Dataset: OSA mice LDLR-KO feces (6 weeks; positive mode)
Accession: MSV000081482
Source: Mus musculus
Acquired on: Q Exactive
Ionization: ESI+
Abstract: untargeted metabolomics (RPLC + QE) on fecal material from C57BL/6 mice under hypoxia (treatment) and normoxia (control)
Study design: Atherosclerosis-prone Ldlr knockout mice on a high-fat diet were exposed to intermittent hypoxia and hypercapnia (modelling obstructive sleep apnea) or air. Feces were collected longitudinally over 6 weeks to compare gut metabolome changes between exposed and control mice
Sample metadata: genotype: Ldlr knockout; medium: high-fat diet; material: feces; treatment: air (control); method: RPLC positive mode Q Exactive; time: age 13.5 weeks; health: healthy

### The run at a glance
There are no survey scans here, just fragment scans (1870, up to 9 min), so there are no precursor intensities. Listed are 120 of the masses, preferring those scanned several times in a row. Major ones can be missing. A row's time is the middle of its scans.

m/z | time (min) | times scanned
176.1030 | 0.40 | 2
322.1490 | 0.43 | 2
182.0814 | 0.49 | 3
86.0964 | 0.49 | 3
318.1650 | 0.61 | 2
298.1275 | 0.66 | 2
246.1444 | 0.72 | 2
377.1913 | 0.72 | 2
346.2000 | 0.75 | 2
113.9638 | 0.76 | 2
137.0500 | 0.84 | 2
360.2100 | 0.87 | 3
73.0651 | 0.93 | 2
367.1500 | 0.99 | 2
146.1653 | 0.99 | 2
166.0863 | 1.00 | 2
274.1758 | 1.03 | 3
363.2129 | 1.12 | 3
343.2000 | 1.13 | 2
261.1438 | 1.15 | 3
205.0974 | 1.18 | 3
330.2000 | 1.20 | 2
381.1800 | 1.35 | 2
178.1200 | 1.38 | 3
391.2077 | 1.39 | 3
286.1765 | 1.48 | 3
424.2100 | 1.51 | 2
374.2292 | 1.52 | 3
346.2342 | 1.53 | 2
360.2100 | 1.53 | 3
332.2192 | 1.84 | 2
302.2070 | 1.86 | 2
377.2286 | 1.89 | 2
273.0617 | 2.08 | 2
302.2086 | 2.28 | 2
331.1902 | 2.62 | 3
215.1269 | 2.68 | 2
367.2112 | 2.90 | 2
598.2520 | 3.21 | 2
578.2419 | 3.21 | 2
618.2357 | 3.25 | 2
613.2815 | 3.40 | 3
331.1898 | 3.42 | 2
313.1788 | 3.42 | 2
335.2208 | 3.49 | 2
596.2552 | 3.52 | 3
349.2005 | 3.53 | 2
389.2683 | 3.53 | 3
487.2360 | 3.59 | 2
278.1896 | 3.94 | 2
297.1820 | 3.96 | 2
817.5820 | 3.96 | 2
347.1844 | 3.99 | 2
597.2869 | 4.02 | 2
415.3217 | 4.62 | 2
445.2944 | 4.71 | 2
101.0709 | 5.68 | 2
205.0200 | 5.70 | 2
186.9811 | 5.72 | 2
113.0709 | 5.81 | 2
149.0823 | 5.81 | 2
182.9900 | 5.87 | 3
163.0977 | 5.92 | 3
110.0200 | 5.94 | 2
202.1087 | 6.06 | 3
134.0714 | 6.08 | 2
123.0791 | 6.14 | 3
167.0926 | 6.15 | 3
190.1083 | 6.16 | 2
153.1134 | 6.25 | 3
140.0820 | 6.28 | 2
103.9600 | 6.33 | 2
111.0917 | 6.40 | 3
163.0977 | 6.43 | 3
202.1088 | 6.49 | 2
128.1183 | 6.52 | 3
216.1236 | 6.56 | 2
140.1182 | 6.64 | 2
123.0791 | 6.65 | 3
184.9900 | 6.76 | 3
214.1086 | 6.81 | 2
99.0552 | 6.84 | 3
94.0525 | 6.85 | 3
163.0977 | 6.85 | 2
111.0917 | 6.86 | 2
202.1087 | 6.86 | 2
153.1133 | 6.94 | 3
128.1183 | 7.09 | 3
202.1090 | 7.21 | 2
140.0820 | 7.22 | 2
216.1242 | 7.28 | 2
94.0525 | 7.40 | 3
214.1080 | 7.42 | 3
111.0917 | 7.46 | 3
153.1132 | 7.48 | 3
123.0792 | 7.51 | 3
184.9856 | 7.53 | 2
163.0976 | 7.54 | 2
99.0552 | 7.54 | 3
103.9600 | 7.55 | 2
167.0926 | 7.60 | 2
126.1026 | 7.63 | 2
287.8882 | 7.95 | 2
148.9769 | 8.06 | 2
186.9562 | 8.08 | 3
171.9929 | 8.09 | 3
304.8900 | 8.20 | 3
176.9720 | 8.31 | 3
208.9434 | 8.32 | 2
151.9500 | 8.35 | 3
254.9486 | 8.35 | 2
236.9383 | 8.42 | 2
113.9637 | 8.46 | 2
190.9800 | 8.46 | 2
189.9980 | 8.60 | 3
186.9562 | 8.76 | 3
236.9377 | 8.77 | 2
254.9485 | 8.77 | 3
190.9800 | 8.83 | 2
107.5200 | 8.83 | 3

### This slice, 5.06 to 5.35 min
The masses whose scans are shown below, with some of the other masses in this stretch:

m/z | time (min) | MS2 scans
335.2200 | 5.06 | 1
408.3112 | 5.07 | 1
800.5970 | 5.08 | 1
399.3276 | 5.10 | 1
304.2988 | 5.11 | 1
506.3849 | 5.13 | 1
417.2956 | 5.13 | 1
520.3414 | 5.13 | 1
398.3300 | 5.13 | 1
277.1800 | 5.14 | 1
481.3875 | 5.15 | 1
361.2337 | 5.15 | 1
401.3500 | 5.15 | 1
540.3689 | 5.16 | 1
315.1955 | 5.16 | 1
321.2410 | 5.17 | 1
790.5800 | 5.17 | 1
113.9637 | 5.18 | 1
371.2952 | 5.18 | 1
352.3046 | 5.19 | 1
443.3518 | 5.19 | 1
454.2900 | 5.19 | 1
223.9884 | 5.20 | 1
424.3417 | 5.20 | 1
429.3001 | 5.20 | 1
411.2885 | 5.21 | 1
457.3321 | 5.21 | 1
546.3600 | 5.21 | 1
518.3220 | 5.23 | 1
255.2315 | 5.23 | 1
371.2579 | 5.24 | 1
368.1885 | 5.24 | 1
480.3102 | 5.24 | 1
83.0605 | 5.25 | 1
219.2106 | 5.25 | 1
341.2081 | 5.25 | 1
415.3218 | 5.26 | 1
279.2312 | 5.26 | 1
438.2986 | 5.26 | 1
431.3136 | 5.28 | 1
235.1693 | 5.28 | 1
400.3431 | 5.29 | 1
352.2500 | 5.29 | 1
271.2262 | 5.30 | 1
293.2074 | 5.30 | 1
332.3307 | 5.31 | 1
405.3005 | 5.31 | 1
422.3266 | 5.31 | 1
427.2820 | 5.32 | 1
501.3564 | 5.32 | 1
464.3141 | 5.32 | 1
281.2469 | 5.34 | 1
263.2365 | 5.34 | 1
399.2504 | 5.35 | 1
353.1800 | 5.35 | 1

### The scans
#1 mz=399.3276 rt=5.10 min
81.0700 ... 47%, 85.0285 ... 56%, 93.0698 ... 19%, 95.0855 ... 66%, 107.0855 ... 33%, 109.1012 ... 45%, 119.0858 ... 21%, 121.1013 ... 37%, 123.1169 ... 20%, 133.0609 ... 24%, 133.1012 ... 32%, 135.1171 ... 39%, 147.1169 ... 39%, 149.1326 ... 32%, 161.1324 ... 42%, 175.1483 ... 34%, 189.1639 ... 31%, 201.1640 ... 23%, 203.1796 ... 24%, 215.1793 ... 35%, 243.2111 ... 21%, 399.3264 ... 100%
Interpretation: Fragment formulas: 109.1012 C8H13+, 95.0855 C7H11+, 85.0285 C4H5O2+, 81.0700 C6H9+. Tentative composition C27H43O2+. Estimated probability 0.80.

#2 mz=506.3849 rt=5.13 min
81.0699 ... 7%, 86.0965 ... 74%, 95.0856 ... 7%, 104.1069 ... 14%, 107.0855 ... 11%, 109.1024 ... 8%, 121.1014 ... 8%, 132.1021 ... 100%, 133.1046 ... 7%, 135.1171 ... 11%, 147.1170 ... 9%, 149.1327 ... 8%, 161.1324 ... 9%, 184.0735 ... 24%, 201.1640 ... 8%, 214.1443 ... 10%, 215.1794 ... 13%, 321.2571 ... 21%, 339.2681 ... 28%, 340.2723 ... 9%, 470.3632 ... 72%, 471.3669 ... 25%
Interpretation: Fragments: 470.3632 C30H48NO3+, 132.1021 C6H14NO2+, 86.0965 C5H12N+. Likely leucinodeoxycholic acid, CC(C)CC(NC(=O)CCC(C)C1CCC2C3CCC4CC(O)CCC4(C)C3CC(O)C12C)C(=O)O or a close isomer (C30H51NO5, [M+H]+). Estimated probability 0.74. Class: Steroids and steroid derivatives.

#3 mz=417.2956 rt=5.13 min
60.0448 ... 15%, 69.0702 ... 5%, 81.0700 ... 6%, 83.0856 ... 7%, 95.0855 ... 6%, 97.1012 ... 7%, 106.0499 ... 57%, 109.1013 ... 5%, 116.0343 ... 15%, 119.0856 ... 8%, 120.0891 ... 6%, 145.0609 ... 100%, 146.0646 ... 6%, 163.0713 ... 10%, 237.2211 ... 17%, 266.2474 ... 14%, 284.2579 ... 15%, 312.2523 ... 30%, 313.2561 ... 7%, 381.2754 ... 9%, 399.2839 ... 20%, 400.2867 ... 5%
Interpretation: Fragments: 399.2839 C21H39N2O5+, 312.2523 C18H34NO3+, 284.2579 C17H34NO2+, 237.2211 C16H29O+, 145.0609 C5H9N2O3+, 106.0499 C3H8NO3+. C21H41N2O6+; most likely C21H40N2O6 as [M+H]+. No structure assigned. Estimated probability 1.00.
Candidates for C21H40N2O6 [M+H]+, with the chance of each: CCCCCCCCCCCCCC(O)CC(=O)NCC(=O)NC(CO)C(=O)O (in silico): 0.15; CC(C)CCCCCCCCCCC(O)CC(=O)NCC(=O)NC(CO)C(=O)O (in silico): 0.06; none of these: 0.79

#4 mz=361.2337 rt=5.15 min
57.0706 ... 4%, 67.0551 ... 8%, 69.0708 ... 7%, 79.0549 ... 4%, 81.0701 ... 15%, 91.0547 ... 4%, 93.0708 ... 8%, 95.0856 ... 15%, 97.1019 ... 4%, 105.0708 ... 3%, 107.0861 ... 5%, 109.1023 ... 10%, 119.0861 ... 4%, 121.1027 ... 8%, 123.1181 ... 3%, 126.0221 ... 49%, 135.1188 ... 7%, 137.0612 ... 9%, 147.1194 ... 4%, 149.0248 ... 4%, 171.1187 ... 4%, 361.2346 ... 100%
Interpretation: Tentative composition C20H34NaO4+. Another ion of the same compound would help confirm this.

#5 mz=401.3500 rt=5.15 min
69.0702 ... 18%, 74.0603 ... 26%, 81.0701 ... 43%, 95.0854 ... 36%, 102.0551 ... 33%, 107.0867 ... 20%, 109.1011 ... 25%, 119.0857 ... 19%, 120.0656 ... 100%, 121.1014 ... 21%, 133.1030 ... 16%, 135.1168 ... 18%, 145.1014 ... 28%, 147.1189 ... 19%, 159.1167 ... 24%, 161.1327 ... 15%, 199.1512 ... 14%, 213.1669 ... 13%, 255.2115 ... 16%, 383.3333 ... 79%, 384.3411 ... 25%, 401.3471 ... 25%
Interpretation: Low-mass fragments fit 145.1014 C11H13+, 120.0656 C4H10NO3+, 102.0551 C4H8NO2+, 95.0854 C7H11+, 81.0701 C6H9+.

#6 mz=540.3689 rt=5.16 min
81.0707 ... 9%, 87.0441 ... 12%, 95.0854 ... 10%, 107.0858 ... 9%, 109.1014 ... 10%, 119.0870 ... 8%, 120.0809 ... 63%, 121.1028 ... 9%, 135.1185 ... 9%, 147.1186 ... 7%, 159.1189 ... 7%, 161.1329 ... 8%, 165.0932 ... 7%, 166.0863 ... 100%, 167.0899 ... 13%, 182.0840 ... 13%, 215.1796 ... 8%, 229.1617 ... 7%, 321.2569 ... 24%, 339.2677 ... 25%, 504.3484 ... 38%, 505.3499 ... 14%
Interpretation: Assigned ions: 504.3484 C33H46NO3+, 339.2677 C24H35O+, 166.0863 C9H12NO2+, 120.0809 C8H10N+. Likely Phe-DCA, CC(CCC(=O)NC(Cc1ccccc1)C(=O)O)C1CCC2C3CCC4CC(O)CCC4(C)C3CC(O)C12C (C33H49NO5, [M+H]+). Estimated probability 0.70.
Candidates for C33H49NO5 [M+H]+, with the chance of each: Phe-DCA, CC(CCC(=O)NC(Cc1ccccc1)C(=O)O)C1CCC2C3CCC4CC(O)CCC4(C)C3CC(O)C12C: 0.70; Phenylalanine conjugated chenodeoxycholic acid, CC(CCC(=O)NC(Cc1ccccc1)C(=O)O)C1CCC2C3C(O)CC4CC(O)CCC4(C)C3CCC12C: 0.04; none of these: 0.26

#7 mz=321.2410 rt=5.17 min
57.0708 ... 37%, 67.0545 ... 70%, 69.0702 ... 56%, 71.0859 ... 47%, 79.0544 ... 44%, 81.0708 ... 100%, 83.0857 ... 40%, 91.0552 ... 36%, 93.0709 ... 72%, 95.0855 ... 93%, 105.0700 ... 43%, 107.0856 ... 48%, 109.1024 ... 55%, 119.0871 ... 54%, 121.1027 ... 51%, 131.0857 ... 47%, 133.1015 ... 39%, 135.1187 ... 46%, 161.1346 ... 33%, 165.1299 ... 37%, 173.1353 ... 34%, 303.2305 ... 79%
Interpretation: Peaks explained: 303.2305 C20H31O2+, 95.0855 C7H11+, 81.0708 C6H9+. C20H33O3+; most likely C20H32O3 as [M+H]+. No structure assigned. Estimated probability 0.82.

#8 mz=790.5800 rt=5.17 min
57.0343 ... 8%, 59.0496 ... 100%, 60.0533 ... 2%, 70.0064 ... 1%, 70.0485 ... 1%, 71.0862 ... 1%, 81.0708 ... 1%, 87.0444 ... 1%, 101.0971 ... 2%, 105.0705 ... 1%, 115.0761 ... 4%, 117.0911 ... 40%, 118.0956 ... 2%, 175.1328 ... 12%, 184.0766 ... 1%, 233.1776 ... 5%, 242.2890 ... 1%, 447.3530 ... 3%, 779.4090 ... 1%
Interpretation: Fragments: 175.1328 C9H19O3+, 117.0911 C6H13O2+, 59.0496 C3H7O+. Likely CC(O)COC(C)COC(C)COC(C)COC(C)COC(C)COC(C)COC(C)COC(C)COC(C)COC(C)COC(C)COC(C)CO (C39H80O14, [M+NH4]+). Estimated probability 0.78.
Candidates for C39H80O14 [M+NH4]+, with the chance of each: CC(O)COC(C)COC(C)COC(C)COC(C)COC(C)COC(C)COC(C)COC(C)COC(C)COC(C)COC(C)COC(C)CO: 0.78; none of these: 0.22

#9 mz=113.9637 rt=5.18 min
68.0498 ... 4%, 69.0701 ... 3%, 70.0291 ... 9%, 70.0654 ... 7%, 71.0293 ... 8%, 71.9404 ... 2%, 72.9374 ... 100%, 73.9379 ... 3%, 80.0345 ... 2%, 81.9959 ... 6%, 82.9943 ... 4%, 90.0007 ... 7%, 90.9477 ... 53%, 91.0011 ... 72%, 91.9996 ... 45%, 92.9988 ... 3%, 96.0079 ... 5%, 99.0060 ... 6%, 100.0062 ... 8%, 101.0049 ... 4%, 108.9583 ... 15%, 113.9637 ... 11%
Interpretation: Reads as iron adduct ion (FeC2H4NO+). Estimated probability 0.97.

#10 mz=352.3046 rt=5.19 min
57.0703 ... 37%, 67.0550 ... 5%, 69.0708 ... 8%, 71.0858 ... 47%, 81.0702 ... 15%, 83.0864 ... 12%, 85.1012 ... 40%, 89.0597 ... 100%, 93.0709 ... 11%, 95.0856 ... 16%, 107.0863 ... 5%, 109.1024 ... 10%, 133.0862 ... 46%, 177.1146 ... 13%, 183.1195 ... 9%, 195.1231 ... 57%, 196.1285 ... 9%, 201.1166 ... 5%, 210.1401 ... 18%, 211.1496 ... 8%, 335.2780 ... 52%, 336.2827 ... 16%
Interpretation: Fragments: 335.2780 C18H39O5+, 195.1231 C8H19O5+, 71.0858 C5H11+. Tentatively 2-[2-[2-(2-decoxyethoxy)ethoxy]ethoxy]ethanol, CCCCCCCCCCOCCOCCOCCOCCO or a related isomer (C18H38O5, [M+NH4]+). Estimated probability 0.54.

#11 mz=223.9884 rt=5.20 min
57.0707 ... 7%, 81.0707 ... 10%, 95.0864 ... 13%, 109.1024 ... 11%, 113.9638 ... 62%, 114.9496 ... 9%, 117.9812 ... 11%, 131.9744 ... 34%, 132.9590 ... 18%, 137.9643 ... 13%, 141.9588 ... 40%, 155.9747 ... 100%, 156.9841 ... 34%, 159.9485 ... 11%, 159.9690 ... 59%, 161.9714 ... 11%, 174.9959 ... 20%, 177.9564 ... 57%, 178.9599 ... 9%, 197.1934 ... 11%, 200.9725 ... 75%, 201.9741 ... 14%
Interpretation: Reads as inorganic or metal-containing ion. Estimated probability 0.80.

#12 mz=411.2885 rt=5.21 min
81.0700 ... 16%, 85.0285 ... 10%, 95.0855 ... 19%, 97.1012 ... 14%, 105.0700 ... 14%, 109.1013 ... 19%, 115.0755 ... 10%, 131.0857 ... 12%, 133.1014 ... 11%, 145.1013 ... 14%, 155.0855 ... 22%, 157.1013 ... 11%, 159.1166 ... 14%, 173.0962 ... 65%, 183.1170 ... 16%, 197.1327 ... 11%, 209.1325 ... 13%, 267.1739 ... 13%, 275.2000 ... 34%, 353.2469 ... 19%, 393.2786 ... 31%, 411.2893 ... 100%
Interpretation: Assigned product ions: 393.2786 C27H37O2+, 275.2000 C18H27O2+, 173.0962 C12H13O+, 155.0855 C12H11+. The ion is C27H39O3+. Estimated probability 0.97.

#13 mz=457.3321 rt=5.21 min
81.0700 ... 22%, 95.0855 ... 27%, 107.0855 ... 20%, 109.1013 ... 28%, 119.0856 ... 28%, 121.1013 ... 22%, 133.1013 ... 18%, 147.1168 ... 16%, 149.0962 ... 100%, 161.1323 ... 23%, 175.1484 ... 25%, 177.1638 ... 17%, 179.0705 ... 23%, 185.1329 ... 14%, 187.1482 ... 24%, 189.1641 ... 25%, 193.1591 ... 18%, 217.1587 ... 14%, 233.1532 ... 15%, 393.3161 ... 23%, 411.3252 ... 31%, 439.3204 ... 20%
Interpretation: Assigned product ions: 411.3252 C28H43O2+, 189.1641 C14H21+, 149.0962 C10H13O+, 119.0856 C9H11+, 109.1013 C8H13+, 95.0855 C7H11+. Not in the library, but it fragments like Betulonic acid (C=C(C)C1CCC2(C(=O)O)CCC3(C)C(CCC4C5(C)CCC(=O)C(C)(C)C5CCC43C)C12) offset by +1.9793 = +O -CH2. 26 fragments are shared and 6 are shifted. That gives C29H44O4 ([M+H]+). The formula is firmer than the structure.

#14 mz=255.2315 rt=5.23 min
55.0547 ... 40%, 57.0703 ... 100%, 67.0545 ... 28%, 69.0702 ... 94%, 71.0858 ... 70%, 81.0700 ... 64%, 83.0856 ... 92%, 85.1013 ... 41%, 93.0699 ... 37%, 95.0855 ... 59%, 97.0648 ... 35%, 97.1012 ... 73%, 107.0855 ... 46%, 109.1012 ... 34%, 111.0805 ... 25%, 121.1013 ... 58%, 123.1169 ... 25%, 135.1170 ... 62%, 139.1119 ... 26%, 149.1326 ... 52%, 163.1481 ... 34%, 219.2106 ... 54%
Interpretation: Assigned product ions: 97.1012 C7H13+, 83.0856 C6H11+, 81.0700 C6H9+, 71.0858 C5H11+, 69.0702 C5H9+, 57.0703 C4H9+. The ion is C16H31O2+. Estimated probability 1.00.

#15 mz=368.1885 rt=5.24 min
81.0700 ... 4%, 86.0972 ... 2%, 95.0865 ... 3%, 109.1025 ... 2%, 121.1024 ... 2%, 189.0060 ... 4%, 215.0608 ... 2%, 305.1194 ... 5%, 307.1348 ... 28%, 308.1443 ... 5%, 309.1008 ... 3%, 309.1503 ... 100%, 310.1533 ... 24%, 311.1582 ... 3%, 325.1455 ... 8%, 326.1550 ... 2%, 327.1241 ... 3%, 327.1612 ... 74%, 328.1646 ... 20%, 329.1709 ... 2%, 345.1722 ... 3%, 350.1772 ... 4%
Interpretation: Candidate ion formulas, none certain: C19H30NO4S+ 0.67. The first would be C19H29NO4S as [M+H]+. If C19H30NO4S+: fragments: 327.1612 C17H27O4S+, 325.1455 C17H25O4S+, 309.1503 C17H25O3S+, 307.1348 C17H23O3S+, 305.1194 C17H21O3S+.

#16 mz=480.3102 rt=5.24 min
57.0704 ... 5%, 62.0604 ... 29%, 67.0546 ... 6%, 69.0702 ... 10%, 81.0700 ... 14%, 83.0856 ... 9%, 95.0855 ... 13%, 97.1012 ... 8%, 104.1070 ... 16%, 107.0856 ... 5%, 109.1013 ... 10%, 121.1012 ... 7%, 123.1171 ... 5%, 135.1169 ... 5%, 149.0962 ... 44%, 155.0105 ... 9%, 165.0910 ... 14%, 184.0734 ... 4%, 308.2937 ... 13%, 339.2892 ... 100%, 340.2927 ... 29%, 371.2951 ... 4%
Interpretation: Fragments are those of a lysophosphatidylethanolamine. Mass fits LPE 18:1, C23H46NO7P, as [M+H]+.

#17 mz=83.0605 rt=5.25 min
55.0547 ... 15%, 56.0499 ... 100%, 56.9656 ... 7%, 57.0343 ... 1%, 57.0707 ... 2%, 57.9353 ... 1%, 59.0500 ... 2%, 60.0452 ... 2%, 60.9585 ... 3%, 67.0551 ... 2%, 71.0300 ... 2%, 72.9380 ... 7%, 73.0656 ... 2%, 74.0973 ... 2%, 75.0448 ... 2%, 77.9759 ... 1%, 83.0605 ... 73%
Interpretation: C4H7N2+; most likely C4H6N2 as [M+H]+. No structure assigned. Estimated probability 0.94.
Candidates for C4H6N2 [M+H]+, with the chance of each: Fomepizole, Cc1cn[nH]c1: 0.34; 4-methylimidazole, Cc1cnc[nH]1: 0.06; none of these: 0.60

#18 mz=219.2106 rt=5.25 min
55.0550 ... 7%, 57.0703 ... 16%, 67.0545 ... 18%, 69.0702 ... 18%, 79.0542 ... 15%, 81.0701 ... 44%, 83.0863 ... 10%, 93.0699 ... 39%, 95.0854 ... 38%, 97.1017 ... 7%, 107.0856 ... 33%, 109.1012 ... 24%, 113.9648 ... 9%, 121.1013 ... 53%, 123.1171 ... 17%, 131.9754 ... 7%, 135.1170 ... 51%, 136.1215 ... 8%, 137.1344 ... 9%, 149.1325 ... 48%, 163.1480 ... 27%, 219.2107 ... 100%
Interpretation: Peaks explained: 135.1170 C10H15+, 121.1013 C9H13+. The ion is C16H27+. Estimated probability 1.00.

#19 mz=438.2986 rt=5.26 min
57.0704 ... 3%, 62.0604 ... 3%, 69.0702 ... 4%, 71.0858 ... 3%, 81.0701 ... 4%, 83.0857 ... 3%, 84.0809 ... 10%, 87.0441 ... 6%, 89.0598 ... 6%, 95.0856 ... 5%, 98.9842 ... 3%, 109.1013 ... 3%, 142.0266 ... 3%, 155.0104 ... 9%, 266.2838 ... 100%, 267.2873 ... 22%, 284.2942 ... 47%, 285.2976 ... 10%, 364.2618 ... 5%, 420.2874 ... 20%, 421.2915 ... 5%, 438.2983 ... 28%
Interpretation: Losses: H2O (water) to 420.2874, C3H6O2 (methyl acetate or propionic acid) to 364.2618. C21H44NO6P, [M+H]+: LPE O-16:1 or an isomer (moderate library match).

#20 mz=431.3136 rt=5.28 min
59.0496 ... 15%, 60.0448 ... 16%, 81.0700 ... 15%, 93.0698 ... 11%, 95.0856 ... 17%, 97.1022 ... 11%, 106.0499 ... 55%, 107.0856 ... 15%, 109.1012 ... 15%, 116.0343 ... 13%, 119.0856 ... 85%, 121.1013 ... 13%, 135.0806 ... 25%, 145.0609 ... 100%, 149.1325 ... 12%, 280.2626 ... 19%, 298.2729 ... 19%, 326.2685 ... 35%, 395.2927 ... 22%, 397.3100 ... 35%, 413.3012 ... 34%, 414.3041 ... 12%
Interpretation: Assigned ions: 145.0609 C5H9N2O3+, 119.0856 C9H11+. C22H43N2O6+; most likely C22H42N2O6 as [M+H]+. No structure assigned. Estimated probability 1.00. Class: Carboxylic acids and derivatives.
Candidates for C22H42N2O6 [M+H]+, with the chance of each: N-3-hydroxy-13-methyl-hexadecanoyl glycyl-serine, CC(C)CCCCCCCCCCCC(O)CC(=O)NCC(=O)NC(CO)C(=O)O: 0.17; CCCCCCCCCCCCCCC(O)CC(=O)NCC(=O)NC(CO)C(=O)O (in silico): 0.03; none of these: 0.80

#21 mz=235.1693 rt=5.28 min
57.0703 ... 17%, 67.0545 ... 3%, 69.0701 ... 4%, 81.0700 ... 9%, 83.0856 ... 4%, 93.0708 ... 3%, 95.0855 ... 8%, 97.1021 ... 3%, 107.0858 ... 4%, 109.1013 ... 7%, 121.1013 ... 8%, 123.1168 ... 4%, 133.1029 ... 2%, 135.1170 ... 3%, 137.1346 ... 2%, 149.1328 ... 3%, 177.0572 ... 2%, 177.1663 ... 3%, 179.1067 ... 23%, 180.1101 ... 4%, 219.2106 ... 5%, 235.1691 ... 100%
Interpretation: Fragments: 179.1067 C11H15O2+, 81.0700 C6H9+, 57.0703 C4H9+. The ion is C15H23O2+. Estimated probability 1.00.

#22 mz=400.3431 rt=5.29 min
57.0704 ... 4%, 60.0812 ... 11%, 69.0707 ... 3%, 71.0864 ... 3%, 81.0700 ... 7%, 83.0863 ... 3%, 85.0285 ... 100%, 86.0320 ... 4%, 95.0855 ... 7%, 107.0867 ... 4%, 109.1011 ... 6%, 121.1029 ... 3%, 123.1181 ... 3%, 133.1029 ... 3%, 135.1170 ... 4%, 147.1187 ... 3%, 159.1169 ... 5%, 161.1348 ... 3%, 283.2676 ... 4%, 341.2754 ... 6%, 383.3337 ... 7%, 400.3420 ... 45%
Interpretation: Marker ions: 85.0285 acylcarnitine marker, 60.0812 protonated trimethylamine. C23H45NO4, [M+H]+: CAR 16:0 or an isomer (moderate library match). Branching and the place of the chain on the backbone are not determined.

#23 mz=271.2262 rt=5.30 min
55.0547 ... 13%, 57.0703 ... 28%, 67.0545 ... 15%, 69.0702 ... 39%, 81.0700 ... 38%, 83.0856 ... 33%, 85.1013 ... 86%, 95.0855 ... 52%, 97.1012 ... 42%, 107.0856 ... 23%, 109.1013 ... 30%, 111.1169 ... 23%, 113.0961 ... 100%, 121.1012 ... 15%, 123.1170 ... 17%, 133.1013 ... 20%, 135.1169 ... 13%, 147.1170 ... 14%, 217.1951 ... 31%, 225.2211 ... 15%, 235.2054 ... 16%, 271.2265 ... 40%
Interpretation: Peaks explained: 113.0961 C7H13O+, 95.0855 C7H11+, 85.1013 C6H13+. C16H31O3+; most likely C16H30O3 as [M+H]+. No structure assigned. Estimated probability 0.88.

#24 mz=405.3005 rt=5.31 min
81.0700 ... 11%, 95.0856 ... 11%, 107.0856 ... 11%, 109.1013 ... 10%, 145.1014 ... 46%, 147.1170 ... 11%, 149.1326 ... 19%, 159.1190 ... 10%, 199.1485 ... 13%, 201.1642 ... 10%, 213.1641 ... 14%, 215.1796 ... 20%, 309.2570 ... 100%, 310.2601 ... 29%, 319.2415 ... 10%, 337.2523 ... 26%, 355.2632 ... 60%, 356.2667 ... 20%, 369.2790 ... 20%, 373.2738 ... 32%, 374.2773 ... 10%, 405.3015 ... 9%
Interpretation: Neutral losses: CH4O (methanol) to 373.2738. methyl (3alpha)-3-hydroxy-12-oxocholan-24-oate, C25H40O4, [M+H]+, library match (level 2). SMILES COC(=O)CCC(C)C1CCC2C3CCC4CC(O)CCC4(C)C3CC(=O)C12C

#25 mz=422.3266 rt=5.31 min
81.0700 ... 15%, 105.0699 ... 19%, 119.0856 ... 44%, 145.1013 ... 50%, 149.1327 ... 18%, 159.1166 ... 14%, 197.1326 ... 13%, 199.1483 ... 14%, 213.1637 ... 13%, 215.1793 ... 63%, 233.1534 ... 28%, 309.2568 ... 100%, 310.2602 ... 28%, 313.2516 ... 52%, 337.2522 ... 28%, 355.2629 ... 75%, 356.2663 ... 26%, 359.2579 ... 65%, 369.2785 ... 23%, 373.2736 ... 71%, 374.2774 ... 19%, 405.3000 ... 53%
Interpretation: Comes out with scan 24, and the two masses fit one molecule, C25H40O4, as [M+H]+ there and [M+NH4]+ here. The ion is then C25H44NO4+.

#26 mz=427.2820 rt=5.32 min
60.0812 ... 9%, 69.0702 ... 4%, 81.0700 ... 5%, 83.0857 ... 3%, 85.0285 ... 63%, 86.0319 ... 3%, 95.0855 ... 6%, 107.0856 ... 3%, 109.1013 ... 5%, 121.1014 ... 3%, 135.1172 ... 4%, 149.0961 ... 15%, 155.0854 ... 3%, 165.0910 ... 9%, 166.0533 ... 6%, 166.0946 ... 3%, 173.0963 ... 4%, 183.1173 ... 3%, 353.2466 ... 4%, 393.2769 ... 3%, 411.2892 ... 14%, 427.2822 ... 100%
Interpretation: Comes out with scan 24, and the two masses fit one molecule, C25H40O4, as [M+H]+ there and [M+Na]+ here. [M+Na]+ of C25H40O4: methyl (3alpha)-3-hydroxy-12-oxocholan-24-oate, COC(=O)CCC(C)C1CCC2C3CCC4CC(O)CCC4(C)C3CC(=O)C12C, or an isomer much like it. Estimated probability 0.91. Class: Steroids and steroid derivatives. Another ion of the same compound would help confirm this.

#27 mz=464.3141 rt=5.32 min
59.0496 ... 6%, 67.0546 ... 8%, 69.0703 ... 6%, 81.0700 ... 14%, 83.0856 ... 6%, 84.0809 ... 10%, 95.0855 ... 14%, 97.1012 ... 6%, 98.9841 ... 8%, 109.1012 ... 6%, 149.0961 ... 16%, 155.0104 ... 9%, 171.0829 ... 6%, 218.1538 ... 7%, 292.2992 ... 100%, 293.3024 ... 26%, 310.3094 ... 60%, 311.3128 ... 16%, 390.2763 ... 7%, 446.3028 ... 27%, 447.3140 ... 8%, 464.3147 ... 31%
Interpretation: Fragment formulas: 446.3028 C23H45NO5P+, 310.3094 C20H40NO+, 292.2992 C20H38N+, 95.0855 C7H11+. Tentative: LPE O-18:2 (C23H46NO6P, [M+H]+).

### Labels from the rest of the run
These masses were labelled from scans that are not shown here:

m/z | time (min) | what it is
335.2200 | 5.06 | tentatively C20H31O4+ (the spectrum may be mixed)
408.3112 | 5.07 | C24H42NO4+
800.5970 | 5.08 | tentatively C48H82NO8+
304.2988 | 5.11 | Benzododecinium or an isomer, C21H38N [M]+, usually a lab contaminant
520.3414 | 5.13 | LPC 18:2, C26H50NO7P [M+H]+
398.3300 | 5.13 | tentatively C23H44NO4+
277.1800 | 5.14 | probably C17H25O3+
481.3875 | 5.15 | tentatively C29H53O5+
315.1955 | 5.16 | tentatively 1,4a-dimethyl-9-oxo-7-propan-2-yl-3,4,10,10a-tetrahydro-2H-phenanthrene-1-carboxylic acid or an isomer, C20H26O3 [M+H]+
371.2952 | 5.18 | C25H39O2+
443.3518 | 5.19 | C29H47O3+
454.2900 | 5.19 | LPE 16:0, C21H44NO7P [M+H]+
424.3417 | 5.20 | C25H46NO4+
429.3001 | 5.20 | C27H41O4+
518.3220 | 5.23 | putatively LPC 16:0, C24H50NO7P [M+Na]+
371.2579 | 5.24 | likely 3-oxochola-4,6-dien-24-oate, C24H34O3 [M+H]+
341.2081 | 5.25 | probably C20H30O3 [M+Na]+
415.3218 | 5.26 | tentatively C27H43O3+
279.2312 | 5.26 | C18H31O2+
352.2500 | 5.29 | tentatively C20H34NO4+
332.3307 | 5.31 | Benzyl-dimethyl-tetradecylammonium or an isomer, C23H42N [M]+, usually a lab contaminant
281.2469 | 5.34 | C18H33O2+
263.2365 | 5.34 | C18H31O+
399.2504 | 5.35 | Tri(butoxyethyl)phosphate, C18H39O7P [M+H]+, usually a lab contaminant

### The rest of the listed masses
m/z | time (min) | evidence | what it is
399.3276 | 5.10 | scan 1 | tentatively C27H43O2+
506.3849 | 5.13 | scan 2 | likely leucinodeoxycholic acid or an isomer, C30H51NO5 [M+H]+
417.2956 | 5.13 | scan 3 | probably C21H40N2O6 [M+H]+
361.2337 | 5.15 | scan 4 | tentatively C20H34NaO4+
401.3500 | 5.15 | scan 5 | no label
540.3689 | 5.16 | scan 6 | likely Phe-DCA, C33H49NO5 [M+H]+
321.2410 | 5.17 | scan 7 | probably C20H32O3 [M+H]+
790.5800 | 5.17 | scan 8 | likely CC(O)COC(C)COC(C)COC(C)COC(C)COC(C)COC(C)COC(C)COC(C)COC(C)COC(C)COC(C)COC(C)CO, C39H80O14 [M+NH4]+, usually a lab contaminant
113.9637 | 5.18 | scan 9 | probably an iron adduct ion
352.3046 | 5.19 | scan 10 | tentatively 2-[2-[2-(2-decoxyethoxy)ethoxy]ethoxy]ethanol or an isomer, C18H38O5 [M+NH4]+, usually a lab contaminant
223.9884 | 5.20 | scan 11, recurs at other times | probably an inorganic or metal-containing ion (perhaps background, or a peak's tail)
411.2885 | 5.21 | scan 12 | C27H39O3+
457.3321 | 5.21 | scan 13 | probably C29H44O4 [M+H]+
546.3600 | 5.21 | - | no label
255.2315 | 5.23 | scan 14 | C16H31O2+
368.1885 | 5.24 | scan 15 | no label
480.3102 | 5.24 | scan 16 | LPE 18:1, C23H46NO7P [M+H]+
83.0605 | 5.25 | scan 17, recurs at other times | probably C4H6N2 [M+H]+ (perhaps background, or a peak's tail)
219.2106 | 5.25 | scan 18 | C16H27+
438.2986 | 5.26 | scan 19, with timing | tentatively LPE O-16:1 or an isomer, C21H44NO6P [M+H]+, though it may just be [M+K]+ of the molecule that gives 400.3431 (tentatively CAR 16:0 or an isomer)
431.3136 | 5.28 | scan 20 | probably C22H42N2O6 [M+H]+
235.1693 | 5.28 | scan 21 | C15H23O2+
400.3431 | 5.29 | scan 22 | tentatively CAR 16:0 or an isomer, C23H45NO4 [M+H]+
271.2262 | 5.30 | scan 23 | probably C16H30O3 [M+H]+
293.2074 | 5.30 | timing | probably [M+Na]+ of the molecule that gives 271.2262 (C16H30O3)
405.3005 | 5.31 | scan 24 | putatively methyl (3alpha)-3-hydroxy-12-oxocholan-24-oate, C25H40O4 [M+H]+
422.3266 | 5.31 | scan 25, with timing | probably [M+NH4]+ of the molecule that gives 405.3005 (C25H40O4)
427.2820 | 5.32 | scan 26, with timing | probably [M+Na]+ of the molecule that gives 405.3005 (C25H40O4)
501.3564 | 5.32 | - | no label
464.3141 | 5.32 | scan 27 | tentatively LPE O-18:2 or an isomer, C23H46NO6P [M+H]+
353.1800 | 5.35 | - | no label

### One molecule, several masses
- At 5.30 min, 2 masses probably come from one molecule, C16H30O3: 271.2262 [M+H]+ and 293.2074 [M+Na]+.
- At 5.31 min, 3 masses probably come from one molecule, putatively methyl (3alpha)-3-hydroxy-12-oxocholan-24-oate (C25H40O4): 405.3005 [M+H]+, 427.2820 [M+Na]+ and 422.3266 [M+NH4]+.